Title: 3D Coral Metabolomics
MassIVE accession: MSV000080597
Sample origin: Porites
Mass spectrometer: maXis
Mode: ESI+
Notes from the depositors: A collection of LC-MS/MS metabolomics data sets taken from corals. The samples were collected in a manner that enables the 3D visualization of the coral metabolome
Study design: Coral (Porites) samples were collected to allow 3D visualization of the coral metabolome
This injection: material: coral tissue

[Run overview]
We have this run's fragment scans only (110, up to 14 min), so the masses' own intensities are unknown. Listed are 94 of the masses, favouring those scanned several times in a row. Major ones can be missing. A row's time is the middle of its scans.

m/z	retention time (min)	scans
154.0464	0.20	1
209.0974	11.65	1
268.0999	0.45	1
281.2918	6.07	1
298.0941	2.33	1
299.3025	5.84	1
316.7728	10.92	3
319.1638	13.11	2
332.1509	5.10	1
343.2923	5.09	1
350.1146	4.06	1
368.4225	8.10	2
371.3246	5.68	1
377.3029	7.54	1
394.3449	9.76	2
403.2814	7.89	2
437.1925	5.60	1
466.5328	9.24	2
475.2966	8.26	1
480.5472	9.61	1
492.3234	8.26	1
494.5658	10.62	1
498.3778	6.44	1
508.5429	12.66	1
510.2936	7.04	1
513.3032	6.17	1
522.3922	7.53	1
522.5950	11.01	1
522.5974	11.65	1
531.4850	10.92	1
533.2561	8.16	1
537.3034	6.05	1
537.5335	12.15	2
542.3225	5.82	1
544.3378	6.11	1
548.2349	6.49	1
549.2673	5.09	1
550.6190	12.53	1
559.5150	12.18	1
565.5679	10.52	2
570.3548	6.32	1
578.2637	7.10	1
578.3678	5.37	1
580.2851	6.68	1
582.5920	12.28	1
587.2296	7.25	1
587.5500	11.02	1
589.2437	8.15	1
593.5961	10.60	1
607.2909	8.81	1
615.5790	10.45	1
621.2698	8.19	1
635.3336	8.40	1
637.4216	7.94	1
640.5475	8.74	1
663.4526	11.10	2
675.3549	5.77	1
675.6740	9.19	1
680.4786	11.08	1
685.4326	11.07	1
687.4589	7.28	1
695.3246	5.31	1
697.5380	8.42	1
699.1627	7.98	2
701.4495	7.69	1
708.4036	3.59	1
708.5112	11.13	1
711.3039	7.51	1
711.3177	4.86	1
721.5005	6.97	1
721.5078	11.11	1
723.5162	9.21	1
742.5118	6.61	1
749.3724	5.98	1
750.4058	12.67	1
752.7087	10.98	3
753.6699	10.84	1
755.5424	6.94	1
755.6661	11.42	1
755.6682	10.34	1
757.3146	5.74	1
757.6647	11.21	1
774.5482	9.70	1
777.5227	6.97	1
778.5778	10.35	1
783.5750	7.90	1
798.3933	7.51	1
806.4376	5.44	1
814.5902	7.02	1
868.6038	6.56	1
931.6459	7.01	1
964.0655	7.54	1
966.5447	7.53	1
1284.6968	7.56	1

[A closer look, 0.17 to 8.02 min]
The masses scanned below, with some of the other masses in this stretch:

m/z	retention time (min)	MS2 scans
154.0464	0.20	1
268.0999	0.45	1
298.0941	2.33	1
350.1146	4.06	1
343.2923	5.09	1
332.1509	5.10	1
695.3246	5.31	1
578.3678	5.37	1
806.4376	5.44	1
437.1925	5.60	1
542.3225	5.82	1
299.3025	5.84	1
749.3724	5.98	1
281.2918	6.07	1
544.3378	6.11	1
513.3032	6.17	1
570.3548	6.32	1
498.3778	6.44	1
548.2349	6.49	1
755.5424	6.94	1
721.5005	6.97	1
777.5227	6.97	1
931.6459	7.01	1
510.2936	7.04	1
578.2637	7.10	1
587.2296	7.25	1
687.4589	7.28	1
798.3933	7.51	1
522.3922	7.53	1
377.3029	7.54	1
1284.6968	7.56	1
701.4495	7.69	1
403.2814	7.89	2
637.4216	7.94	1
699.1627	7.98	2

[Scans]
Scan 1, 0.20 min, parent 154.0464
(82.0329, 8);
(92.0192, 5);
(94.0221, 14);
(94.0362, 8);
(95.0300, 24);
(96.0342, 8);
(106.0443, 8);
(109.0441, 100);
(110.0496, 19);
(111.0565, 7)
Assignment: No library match. Candidate ion formulas, none certain: C8H6F2N+, score 0.08.

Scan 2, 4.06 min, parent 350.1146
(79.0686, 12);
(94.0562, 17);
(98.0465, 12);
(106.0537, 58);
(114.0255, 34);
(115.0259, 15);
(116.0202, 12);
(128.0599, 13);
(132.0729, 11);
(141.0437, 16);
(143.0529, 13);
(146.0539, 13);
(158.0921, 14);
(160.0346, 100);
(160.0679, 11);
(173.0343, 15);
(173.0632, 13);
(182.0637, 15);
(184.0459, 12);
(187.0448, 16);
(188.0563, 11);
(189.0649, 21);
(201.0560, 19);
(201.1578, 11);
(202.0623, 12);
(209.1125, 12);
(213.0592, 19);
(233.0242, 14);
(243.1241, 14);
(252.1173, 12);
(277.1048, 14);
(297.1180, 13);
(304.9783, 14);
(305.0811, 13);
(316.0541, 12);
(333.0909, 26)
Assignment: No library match. Candidate ion formulas, none certain: C16H20N3O4S+, score 0.31.

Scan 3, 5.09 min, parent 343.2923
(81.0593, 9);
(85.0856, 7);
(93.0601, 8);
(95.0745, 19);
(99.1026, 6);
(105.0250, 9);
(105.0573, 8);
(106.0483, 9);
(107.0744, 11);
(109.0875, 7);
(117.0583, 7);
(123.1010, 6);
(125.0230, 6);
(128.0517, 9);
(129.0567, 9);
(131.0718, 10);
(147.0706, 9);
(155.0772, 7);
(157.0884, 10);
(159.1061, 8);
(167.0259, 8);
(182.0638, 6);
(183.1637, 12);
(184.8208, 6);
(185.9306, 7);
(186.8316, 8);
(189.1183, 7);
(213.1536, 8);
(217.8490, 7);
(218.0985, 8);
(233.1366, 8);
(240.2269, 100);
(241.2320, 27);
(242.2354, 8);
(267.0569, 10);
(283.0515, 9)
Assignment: Best ion formula, uncertain: C19H39N2O3+. This scan alone may not settle the call. Much of the strong signal is not assigned to this ion.

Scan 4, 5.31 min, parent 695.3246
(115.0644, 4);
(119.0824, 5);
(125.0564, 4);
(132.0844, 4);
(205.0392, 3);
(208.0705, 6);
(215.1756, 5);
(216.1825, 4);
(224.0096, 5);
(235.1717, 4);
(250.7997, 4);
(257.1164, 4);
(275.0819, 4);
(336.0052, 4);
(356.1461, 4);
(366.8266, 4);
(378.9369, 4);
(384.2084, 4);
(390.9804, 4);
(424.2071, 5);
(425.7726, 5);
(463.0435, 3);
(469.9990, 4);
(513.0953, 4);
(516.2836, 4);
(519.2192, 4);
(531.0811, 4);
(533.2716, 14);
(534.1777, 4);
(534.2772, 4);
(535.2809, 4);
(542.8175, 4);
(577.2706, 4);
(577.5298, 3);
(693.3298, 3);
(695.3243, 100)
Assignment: Best ion formula, uncertain: C33H52NaO14+.

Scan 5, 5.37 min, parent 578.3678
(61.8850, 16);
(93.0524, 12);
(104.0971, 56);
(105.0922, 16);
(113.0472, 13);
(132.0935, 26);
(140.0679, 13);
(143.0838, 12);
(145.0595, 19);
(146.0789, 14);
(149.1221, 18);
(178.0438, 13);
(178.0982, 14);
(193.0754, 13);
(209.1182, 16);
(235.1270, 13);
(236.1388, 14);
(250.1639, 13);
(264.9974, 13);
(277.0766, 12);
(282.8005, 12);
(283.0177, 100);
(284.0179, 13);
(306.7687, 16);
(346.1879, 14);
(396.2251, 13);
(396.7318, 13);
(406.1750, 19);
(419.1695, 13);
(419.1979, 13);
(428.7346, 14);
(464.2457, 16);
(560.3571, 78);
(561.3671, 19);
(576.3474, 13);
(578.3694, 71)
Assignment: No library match. Formula: undetermined. Losses from the precursor: H2O to 560.3571. Small ions: 145.0595 C5H9N2O3+, 105.0922 C5H13O2+.

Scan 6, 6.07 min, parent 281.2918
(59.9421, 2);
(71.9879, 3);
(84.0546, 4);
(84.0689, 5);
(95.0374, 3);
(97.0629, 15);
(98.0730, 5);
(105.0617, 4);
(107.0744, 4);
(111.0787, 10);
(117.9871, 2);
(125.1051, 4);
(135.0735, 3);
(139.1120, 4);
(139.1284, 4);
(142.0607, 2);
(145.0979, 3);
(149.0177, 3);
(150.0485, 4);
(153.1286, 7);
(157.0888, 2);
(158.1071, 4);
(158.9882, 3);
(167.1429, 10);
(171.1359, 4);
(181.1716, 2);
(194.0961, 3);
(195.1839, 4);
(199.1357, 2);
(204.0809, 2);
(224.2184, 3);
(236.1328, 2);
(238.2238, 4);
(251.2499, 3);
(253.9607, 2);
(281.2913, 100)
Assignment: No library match. Formula: undetermined.

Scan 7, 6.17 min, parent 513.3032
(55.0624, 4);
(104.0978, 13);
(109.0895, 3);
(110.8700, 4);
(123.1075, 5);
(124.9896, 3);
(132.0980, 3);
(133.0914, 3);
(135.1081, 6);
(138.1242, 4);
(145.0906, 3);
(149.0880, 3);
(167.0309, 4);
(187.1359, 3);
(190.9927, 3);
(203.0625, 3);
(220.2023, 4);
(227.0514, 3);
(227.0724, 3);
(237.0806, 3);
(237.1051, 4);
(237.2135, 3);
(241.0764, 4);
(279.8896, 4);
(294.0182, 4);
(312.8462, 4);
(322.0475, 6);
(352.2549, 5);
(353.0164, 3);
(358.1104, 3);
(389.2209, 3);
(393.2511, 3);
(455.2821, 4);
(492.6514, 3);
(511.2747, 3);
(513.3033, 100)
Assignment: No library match. Formula: undetermined.

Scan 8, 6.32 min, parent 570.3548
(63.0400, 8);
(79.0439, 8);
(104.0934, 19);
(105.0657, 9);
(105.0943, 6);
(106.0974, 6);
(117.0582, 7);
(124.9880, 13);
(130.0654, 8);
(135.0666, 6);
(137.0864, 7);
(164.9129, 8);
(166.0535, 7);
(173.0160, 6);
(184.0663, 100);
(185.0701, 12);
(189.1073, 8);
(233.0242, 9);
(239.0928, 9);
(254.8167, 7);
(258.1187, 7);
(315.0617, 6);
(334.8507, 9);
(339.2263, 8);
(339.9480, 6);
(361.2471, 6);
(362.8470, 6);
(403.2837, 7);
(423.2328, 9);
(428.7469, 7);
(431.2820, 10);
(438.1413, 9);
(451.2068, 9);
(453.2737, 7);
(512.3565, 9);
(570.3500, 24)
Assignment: Tentatively the lipid LPC 22:5 (C30H52NO7P, [M+H]+). This scan alone may not settle the call. (p = 0.54).
Peaks:
  m/z 130.0654 C9H8N+
  m/z 315.0617 C13H16O7P+
  m/z 403.2837 C25H39O4+
  m/z 423.2328 C23H36O5P+
  m/z 453.2737 C25H42O5P+
  m/z 570.3500 C30H53NO7P+ precursor

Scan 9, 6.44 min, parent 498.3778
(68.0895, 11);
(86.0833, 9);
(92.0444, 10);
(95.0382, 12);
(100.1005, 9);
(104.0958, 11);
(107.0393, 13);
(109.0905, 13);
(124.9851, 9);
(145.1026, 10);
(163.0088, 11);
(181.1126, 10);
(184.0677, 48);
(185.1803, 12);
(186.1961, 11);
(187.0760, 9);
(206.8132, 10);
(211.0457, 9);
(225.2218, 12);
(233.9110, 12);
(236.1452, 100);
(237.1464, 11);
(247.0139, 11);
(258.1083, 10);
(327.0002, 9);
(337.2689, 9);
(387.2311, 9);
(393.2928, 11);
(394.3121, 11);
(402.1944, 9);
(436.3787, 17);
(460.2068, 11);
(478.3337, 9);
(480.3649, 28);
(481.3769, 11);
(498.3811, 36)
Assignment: Best ion formula, uncertain: C28H52NO6+.

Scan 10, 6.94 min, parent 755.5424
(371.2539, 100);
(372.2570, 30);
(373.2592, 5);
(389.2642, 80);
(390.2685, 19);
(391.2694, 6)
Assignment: Best ion formula, uncertain: C44H76NaO8+. (p = 0.51).
Peaks:
  m/z 371.2539 C22H36NaO3+
  m/z 389.2642 C22H38NaO4+

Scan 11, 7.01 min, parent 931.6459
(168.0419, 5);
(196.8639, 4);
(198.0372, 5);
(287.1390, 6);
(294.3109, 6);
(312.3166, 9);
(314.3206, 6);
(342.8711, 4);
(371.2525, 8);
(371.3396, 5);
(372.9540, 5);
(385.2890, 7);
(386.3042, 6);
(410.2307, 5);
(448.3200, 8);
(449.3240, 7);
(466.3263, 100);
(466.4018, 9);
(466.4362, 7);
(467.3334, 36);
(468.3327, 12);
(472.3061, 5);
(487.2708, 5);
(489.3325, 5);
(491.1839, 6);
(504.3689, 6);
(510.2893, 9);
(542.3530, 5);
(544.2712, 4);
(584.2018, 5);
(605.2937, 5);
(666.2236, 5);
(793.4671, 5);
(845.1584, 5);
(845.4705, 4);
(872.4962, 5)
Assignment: Tentatively the lipid LPE O-18:1 (C23H48NO6P, [2M+H]+). This ion alone may not settle the call. (p = 0.58).
Peaks:
  m/z 168.0419 C4H11NO4P+
  m/z 386.3042 C25H40NO2+
  m/z 605.2937 C24H51N2O11P2+

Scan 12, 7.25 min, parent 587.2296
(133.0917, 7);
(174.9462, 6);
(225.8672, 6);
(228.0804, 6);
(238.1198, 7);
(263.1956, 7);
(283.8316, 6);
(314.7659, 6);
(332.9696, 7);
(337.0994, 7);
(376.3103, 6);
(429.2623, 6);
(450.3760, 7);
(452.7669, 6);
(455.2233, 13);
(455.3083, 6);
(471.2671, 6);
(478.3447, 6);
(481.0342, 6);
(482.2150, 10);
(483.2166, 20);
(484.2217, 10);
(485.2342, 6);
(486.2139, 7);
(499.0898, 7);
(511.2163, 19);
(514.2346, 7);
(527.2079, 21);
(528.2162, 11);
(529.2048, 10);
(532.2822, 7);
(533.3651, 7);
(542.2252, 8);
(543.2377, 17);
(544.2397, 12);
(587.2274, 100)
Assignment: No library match. Formula: undetermined. Losses from the precursor: CO2 to 543.2377, C2H4O2 to 527.2079.

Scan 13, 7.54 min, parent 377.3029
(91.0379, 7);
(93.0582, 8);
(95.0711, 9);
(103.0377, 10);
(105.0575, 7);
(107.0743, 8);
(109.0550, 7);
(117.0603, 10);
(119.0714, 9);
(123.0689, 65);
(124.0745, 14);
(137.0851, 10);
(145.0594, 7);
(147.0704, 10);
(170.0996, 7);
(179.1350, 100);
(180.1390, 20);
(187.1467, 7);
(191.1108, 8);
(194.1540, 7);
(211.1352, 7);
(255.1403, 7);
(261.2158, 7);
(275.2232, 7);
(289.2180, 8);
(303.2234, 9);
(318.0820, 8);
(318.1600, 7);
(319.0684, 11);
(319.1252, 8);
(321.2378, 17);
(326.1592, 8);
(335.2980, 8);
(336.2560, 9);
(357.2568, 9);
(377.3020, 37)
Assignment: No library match. Formula: undetermined. Small ions: 145.0594 C5H9N2O3+, 103.0377 C4H7O3+, 91.0379 C3H7O3+.

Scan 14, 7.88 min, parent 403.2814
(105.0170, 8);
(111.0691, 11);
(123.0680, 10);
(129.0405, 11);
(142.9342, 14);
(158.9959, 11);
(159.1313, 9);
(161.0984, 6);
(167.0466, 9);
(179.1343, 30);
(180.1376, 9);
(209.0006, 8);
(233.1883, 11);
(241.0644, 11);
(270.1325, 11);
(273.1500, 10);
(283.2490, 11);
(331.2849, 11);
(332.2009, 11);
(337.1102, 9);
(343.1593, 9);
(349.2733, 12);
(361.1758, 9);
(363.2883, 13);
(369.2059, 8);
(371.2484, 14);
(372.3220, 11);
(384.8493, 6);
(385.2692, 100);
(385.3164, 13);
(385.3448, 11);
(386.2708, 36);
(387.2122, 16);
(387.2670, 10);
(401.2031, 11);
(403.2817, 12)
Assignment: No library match. Formula: undetermined. Losses from the precursor: H2O to 385.2692. Small ions: 105.0170 C3H5O4+.

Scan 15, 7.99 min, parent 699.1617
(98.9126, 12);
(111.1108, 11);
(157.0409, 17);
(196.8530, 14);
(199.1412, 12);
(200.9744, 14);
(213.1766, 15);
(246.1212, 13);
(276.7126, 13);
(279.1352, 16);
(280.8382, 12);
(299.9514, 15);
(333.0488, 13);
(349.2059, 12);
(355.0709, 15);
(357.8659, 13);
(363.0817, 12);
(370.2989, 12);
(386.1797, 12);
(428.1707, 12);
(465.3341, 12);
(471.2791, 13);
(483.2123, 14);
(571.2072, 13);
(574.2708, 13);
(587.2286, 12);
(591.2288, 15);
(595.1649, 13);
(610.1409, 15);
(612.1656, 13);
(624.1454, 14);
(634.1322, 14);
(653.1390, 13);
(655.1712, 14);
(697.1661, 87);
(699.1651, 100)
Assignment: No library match. Formula: undetermined. Losses from the precursor: CO2 to 655.1712.

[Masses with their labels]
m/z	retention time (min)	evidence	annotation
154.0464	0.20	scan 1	no label
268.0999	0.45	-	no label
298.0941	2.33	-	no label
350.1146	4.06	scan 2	no label
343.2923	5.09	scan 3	tentatively C19H39N2O3+ (the spectrum may be mixed)
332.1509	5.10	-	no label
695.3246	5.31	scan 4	tentatively C33H52NaO14+
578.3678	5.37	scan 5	no label
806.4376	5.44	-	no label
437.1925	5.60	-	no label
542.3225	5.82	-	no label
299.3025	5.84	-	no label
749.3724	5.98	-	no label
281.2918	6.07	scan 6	no label
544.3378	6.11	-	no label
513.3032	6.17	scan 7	no label
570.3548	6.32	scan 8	tentatively LPC 22:5, C30H52NO7P [M+H]+
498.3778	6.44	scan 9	tentatively C28H52NO6+
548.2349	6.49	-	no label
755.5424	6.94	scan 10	tentatively C44H76NaO8+
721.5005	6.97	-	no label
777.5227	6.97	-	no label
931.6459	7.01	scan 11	tentatively LPE O-18:1, C23H48NO6P [2M+H]+
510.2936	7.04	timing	probably [M+2Na-H]+ of the molecule that gives 931.6459 (tentatively LPE O-18:1)
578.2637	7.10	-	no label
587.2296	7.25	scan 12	no label
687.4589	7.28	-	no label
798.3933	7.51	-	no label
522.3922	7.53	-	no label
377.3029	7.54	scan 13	no label
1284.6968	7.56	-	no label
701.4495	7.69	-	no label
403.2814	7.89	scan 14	no label
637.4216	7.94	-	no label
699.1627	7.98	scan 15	no label

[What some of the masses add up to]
- At 7.01 min, 2 masses probably come from one molecule, tentatively LPE O-18:1 (C23H48NO6P): 931.6459 [2M+H]+ and 510.2936 [M+2Na-H]+.